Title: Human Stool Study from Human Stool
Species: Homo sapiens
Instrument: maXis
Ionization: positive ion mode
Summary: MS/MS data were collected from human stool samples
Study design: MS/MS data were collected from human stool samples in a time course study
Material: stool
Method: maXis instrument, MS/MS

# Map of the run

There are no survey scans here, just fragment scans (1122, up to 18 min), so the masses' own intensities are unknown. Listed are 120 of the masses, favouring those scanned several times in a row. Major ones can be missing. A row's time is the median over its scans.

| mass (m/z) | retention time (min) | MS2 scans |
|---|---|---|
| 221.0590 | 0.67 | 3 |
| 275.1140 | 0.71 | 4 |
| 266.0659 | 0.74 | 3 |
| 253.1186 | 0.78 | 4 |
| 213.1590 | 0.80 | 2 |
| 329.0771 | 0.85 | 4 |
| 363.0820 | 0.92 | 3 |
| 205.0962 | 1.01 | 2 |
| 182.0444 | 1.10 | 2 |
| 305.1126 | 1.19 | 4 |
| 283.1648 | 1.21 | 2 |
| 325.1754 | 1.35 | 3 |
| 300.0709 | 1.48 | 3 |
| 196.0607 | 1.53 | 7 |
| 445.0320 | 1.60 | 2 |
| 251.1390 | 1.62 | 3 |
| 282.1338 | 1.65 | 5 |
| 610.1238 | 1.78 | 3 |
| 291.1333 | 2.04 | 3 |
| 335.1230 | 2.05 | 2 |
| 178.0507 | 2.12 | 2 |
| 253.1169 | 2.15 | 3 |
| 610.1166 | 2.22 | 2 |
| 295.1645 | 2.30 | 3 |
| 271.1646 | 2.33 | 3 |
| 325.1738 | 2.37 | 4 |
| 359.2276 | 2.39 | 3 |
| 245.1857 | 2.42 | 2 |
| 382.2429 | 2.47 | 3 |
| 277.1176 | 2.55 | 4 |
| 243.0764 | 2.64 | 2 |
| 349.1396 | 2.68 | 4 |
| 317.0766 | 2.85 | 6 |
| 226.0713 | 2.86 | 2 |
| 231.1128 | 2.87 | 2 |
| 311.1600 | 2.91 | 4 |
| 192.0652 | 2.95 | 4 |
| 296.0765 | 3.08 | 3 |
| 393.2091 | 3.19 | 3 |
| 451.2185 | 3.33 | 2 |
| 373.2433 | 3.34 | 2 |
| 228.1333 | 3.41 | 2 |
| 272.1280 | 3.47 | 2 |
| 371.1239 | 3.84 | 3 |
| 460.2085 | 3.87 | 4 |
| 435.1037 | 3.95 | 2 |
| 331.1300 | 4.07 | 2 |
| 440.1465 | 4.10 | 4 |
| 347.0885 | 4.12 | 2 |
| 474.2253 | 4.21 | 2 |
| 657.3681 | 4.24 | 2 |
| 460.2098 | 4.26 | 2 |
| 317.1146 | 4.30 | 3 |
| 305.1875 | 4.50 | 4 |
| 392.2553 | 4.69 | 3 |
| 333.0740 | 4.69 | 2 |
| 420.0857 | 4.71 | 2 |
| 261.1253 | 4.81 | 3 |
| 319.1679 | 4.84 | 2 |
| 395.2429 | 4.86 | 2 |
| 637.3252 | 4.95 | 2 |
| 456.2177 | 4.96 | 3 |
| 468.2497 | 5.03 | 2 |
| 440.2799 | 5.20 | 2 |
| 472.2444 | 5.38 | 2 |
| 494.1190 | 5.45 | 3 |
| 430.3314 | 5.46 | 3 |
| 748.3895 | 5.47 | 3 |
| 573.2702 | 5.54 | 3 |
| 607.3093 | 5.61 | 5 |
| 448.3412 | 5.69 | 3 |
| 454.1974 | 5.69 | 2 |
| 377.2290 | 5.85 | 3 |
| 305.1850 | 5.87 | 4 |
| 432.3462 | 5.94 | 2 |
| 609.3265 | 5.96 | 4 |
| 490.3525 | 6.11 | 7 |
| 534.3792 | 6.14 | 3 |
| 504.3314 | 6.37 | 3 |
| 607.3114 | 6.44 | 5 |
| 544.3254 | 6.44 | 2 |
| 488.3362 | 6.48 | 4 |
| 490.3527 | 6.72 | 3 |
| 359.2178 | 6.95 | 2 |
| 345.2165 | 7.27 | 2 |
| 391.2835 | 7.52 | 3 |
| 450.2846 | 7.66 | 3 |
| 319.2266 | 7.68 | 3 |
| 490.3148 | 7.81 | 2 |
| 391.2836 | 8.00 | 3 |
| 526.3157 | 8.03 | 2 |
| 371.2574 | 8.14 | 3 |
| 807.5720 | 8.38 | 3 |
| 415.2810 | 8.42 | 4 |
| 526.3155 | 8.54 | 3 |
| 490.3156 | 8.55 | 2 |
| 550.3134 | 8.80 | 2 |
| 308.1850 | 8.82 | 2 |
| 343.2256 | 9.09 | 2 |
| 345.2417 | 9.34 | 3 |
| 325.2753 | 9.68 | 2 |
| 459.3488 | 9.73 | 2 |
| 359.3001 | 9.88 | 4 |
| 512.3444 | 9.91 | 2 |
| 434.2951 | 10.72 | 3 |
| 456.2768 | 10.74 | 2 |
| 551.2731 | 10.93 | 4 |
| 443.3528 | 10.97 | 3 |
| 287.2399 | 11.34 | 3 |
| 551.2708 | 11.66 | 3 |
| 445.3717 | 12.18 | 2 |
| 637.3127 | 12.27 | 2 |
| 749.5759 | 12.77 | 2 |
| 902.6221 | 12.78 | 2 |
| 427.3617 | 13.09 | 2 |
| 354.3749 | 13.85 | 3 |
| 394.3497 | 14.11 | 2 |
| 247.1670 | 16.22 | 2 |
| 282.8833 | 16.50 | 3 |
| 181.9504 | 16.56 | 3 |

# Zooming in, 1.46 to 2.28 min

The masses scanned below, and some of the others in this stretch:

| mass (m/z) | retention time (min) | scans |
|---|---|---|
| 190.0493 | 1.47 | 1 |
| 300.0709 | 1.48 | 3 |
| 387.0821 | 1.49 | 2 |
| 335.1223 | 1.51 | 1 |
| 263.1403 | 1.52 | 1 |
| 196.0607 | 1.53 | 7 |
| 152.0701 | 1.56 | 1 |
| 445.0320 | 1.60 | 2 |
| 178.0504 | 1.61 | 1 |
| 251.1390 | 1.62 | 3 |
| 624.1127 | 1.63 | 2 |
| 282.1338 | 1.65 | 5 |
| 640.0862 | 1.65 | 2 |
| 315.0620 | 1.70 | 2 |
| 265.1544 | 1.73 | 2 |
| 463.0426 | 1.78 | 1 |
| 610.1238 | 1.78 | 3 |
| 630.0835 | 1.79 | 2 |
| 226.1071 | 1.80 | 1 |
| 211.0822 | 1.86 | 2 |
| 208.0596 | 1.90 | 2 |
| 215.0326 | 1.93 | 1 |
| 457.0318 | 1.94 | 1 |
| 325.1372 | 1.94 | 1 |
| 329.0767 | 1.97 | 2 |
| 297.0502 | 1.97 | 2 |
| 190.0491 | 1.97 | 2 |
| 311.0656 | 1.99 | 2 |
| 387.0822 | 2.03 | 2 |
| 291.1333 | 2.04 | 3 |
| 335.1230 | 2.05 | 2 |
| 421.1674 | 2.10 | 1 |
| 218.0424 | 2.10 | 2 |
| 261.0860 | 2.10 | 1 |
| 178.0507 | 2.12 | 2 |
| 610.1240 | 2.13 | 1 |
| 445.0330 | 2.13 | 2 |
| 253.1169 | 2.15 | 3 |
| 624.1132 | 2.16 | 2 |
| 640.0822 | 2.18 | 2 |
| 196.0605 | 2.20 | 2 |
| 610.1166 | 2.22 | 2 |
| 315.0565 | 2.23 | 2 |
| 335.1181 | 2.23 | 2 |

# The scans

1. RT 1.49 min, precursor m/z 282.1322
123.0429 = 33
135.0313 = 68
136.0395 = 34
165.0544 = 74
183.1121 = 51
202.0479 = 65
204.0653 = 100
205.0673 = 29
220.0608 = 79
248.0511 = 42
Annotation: Ion formula probably C14H20NO5+.

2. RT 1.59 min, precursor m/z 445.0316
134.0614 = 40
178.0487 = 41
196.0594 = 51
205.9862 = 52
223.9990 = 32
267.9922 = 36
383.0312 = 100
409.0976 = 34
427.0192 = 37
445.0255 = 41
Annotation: Mass differences fit H2O to 427.0192. Formula candidates: C16H11F2N2O11+ 0.47; C17H12F3N2O7S+ 0.21.

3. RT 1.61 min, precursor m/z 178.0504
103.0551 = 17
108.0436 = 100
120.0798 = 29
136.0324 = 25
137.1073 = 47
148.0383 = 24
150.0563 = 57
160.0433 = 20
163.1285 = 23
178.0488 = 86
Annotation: Mass differences fit CO to 150.0563. Ion formula probably C9H8NO3+. A better scan would help confirm this. Much of the strong signal is not assigned to this ion.

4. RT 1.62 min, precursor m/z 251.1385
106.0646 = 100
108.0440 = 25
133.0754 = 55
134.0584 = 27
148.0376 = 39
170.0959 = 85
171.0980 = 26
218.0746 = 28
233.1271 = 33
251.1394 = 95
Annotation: Mass differences fit H2O to 233.1271. Ion C13H19N2O3+, likely [M+H]+ of C13H18N2O3; structure open.

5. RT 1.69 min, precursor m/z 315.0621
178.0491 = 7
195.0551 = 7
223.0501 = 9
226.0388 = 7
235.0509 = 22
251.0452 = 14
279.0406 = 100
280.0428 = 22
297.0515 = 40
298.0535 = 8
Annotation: Ion C15H11N2O6+, likely [M+H]+ of C15H10N2O6; structure open.

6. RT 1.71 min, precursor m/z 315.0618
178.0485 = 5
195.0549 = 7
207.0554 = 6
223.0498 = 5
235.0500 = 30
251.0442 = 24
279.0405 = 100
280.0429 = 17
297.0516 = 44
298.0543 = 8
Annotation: Ion C15H11N2O6+, likely [M+H]+ of C15H10N2O6; structure open.

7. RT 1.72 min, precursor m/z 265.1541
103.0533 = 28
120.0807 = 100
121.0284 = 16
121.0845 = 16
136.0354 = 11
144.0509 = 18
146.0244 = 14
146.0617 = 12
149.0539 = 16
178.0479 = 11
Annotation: Ion C14H21N2O3+, likely [M+H]+ of C14H20N2O3; structure open. Class: Carboxylic acids and derivatives.

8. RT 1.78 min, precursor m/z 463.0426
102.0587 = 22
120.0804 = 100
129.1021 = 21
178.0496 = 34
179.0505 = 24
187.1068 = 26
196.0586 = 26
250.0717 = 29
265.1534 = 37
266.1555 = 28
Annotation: Small ions: 120.0804 C8H10N+. Commonly read as 120.0804 (phenylalanine immonium), though other structures fit.

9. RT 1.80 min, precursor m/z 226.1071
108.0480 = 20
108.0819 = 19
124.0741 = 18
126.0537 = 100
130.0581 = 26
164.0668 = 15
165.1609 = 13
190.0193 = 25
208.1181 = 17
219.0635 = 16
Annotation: Ion formula probably C11H16NO4+. Much of the strong signal is not assigned to this ion.

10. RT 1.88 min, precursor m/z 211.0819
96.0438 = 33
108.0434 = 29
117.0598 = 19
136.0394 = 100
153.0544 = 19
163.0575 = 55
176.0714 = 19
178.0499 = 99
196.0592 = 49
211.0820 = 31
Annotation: Unassigned.

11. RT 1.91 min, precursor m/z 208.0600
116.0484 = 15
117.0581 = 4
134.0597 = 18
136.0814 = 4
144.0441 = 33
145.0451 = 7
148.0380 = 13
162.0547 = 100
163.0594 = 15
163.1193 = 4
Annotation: Ion C10H10NO4+, likely [M+H]+ of C10H9NO4; structure open. Class: Indoles and derivatives.
Ranked candidates for C10H9NO4 [M+H]+:
  2-(7-hydroxy-2-oxo-1,3-dihydroindol-3-yl)acetic acid, O=C(O)CC1C(=O)Nc2c(O)cccc21: 14%
  2-(6-hydroxy-2-oxo-1,3-dihydroindol-3-yl)acetic acid, O=C(O)CC1C(=O)Nc2cc(O)ccc21: 5%
  2-(5-hydroxy-2-oxo-1,3-dihydroindol-3-yl)acetic acid, O=C(O)CC1C(=O)Nc2ccc(O)cc21 (in silico): 3%
  none of these: 78%

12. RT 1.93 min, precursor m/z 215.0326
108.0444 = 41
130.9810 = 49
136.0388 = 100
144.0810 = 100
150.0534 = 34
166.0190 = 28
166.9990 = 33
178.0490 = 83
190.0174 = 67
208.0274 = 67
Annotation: Likely calcium adduct ion: CaC6H11N2O4+.

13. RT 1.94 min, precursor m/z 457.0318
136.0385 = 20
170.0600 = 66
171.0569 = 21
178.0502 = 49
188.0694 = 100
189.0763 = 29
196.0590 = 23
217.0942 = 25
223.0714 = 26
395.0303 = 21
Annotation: Unassigned.

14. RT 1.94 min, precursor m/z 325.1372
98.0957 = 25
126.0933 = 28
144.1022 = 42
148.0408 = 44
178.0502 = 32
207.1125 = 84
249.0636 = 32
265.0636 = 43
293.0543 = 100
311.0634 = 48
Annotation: Small ions: 98.0957 C6H12N+.

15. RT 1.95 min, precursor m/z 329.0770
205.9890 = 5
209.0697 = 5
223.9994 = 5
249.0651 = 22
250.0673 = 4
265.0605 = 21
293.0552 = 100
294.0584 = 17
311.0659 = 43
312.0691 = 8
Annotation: Ion C16H13N2O6+, likely [M+H]+ of C16H12N2O6; structure open.
Ranked candidates for C16H12N2O6 [M+H]+:
  Actinocin, Cc1c2oc3c(C)ccc(C(=O)O)c3nc-2c(C(=O)O)c(N)c1=O: 11%
  none of these: 89%

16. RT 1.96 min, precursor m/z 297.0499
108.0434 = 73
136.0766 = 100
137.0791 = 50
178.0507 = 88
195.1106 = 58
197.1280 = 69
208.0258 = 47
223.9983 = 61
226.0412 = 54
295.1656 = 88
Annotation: Unknown.

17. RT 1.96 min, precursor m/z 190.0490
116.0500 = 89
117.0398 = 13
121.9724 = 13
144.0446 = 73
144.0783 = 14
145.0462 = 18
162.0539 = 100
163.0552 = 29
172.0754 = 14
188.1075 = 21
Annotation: Appears at about the same time as scan 11, and the two masses fit one molecule, C10H9NO4, as [M+H]+ there and [M+H-H2O]+ here. So this ion is probably C10H8NO3+.

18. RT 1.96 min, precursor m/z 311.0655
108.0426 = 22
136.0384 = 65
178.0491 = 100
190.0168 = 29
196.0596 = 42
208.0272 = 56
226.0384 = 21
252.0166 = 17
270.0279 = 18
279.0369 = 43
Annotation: Likely calcium adduct ion: CaC12H17NO6+.

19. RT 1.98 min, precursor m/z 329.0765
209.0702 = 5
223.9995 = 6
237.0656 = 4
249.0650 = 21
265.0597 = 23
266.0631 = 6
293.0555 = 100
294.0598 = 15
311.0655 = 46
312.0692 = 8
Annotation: Ion C16H13N2O6+, likely [M+H]+ of C16H12N2O6; structure open.
Ranked candidates for C16H12N2O6 [M+H]+:
  Actinocin, Cc1c2oc3c(C)ccc(C(=O)O)c3nc-2c(C(=O)O)c(N)c1=O: 11%
  none of these: 89%

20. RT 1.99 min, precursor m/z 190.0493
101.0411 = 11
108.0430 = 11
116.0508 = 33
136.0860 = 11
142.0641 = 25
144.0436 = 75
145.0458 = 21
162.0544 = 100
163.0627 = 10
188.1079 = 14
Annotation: Comes out with scan 11, and together they fit one molecule, C10H9NO4, as [M+H]+ there and [M+H-H2O]+ here. The ion is then C10H8NO3+.
Ranked candidates for C10H7NO3 [M+H]+:
  Kynurenic acid, O=C(O)c1cc(=O)c2ccccc2[nH]1: 35%
  8-hydroxy-2-quinolinecarboxylic acid, O=C(O)c1ccc2cccc(O)c2n1: 5%
  none of these: 60%

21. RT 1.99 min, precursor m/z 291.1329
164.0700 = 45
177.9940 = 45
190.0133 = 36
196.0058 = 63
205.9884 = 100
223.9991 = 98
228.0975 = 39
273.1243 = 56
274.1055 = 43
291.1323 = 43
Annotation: Mass differences fit NH3 to 274.1055, H2O to 273.1243. Ion formula probably C15H19N2O4+. Much of the strong signal is not assigned to this ion.

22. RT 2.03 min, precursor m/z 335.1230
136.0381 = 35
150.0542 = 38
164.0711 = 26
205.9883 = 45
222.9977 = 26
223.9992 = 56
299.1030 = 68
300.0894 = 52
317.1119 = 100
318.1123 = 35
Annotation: Mass differences fit H2O to 317.1119, 2 H2O to 299.1030.

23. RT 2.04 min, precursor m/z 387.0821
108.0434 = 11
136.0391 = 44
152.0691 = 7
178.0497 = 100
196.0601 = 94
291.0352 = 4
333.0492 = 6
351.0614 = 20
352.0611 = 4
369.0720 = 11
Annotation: Mass differences fit H2O to 369.0720, 2 H2O to 351.0614.

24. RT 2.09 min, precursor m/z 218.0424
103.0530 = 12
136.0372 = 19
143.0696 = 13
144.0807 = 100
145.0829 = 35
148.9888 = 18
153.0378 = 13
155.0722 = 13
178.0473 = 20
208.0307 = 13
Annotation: Ion formula C9H9NNaO4+; adduct and structure open. Another ion of the same compound would help confirm this. Much of the strong signal is not assigned to this ion.

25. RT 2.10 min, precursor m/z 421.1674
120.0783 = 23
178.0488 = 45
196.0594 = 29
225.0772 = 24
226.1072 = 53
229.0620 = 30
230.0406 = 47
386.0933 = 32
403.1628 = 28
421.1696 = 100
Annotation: No annotation.

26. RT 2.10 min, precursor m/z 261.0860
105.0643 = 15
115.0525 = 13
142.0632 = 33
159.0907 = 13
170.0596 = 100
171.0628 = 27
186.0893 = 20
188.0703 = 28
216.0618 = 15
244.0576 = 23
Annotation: Ion formula probably C13H13N2O4+.
Ranked candidates for C13H12N2O4 [M+H]+:
  O=C(O)C1Cc2c([nH]c3ccccc23)C(C(=O)O)N1: 21%
  none of these: 79%

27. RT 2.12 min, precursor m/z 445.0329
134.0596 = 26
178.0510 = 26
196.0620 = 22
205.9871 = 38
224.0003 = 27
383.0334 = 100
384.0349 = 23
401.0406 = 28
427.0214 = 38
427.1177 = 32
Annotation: Mass differences fit H2O to 427.0214, CO2 to 401.0406.

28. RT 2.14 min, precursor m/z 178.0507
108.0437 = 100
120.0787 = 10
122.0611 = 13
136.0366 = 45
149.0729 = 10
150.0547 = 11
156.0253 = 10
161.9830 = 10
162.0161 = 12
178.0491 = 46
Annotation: Mass differences fit CO to 150.0547. Ion formula C9H8NO3+; adduct and structure open. A better scan would help confirm this.

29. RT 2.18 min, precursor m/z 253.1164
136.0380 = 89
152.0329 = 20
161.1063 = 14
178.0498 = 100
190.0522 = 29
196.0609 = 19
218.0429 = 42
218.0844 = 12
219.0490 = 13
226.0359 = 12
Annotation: Ion formula probably C12H17N2O4+.

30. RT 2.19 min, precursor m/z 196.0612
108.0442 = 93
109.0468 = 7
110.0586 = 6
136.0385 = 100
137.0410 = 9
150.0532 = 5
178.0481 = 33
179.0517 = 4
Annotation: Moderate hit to N-Acetyl Mesalazine, c1c(NC(C)=O)ccc(O)c1C(=O)O; C9H9NO4 as [M+H]+. The formula is firmer than the structure. Belongs to Benzenoids / Benzene and substituted derivatives.

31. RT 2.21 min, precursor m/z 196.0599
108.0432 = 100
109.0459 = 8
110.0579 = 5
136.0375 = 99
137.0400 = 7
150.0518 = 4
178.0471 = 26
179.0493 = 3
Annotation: [M+H]+ of C9H9NO4, probably N-Acetyl Mesalazine, CC(=O)Nc1ccc(O)c(C(=O)O)c1. Class: Benzene and substituted derivatives.
Ranked candidates for C9H9NO4 [M+H]+:
  N-Acetyl Mesalazine, CC(=O)Nc1ccc(O)c(C(=O)O)c1: 86%
  none of these: 14%

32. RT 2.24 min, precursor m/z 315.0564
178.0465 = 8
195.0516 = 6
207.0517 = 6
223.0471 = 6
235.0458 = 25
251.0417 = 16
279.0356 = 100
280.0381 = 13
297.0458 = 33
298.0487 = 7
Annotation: Mass differences fit H2O to 297.0458, 2 H2O to 279.0356, CH2O2 + H2O to 251.0417. Formula candidates: C10H11N4O8+ 0.60. If right, neutral C10H10N4O8, [M+H]+.

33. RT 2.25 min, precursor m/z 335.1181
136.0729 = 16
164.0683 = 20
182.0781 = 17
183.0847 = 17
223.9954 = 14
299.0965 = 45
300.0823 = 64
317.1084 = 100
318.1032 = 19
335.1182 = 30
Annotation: Mass differences fit H2O to 317.1084, H2O + NH3 to 300.0823, 2 H2O to 299.0965.

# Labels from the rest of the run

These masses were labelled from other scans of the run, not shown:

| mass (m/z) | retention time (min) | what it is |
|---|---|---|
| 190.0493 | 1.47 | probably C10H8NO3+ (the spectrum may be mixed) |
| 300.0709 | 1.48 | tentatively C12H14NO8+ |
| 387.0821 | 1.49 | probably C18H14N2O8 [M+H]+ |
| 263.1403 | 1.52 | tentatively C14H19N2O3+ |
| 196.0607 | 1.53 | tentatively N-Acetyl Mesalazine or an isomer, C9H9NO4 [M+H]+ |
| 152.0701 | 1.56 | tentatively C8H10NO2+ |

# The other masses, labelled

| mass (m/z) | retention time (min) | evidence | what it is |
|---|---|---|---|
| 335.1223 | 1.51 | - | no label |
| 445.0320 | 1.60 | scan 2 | no label |
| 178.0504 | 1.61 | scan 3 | tentatively C9H8NO3+ (the spectrum may be mixed) |
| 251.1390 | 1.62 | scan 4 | probably C13H18N2O3 [M+H]+ |
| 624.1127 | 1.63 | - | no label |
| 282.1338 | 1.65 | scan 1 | tentatively C14H20NO5+ |
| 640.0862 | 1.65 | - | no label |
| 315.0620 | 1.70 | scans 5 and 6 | probably C15H10N2O6 [M+H]+ |
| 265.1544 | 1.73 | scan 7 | probably C14H20N2O3 [M+H]+ |
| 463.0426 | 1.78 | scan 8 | no label |
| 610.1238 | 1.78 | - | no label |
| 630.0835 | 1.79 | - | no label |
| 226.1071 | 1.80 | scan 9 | tentatively C11H16NO4+ (the spectrum may be mixed) |
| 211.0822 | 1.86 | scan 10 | no label |
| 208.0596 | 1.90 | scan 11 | probably C10H9NO4 [M+H]+ |
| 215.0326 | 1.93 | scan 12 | probably a calcium adduct ion |
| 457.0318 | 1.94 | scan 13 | no label |
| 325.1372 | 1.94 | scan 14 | no label |
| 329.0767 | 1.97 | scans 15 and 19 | probably C16H12N2O6 [M+H]+ |
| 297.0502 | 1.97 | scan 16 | no label |
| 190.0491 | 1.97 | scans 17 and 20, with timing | probably [M+H-H2O]+ of the molecule that gives 208.0596 (C10H9NO4) |
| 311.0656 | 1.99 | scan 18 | probably a calcium adduct ion |
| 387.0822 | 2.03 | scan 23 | no label |
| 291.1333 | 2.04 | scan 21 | tentatively C15H19N2O4+ (the spectrum may be mixed) |
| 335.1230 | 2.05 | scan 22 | no label |
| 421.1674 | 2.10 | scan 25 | no label |
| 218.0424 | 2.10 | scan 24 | probably C9H9NNaO4+ (the spectrum may be mixed) |
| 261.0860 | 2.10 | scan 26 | tentatively C13H13N2O4+ |
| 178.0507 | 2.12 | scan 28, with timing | probably [M+H-H2O]+ of the molecule that gives 196.0605 (likely N-Acetyl Mesalazine) |
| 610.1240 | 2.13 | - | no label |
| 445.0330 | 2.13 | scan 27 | no label |
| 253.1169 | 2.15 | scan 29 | tentatively C12H17N2O4+ |
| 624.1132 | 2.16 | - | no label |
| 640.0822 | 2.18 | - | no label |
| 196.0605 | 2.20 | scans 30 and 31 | likely N-Acetyl Mesalazine, C9H9NO4 [M+H]+ |
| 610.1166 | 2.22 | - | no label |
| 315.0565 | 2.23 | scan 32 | no label |
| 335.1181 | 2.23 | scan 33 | no label |

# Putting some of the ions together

- At 1.90 min, 2 masses probably come from one molecule, C10H9NO4: 208.0596 [M+H]+ and 190.0491 [M+H-H2O]+.
- At 2.20 min, 2 masses probably come from one molecule, likely N-Acetyl Mesalazine (C9H9NO4): 196.0605 [M+H]+ and 178.0507 [M+H-H2O]+.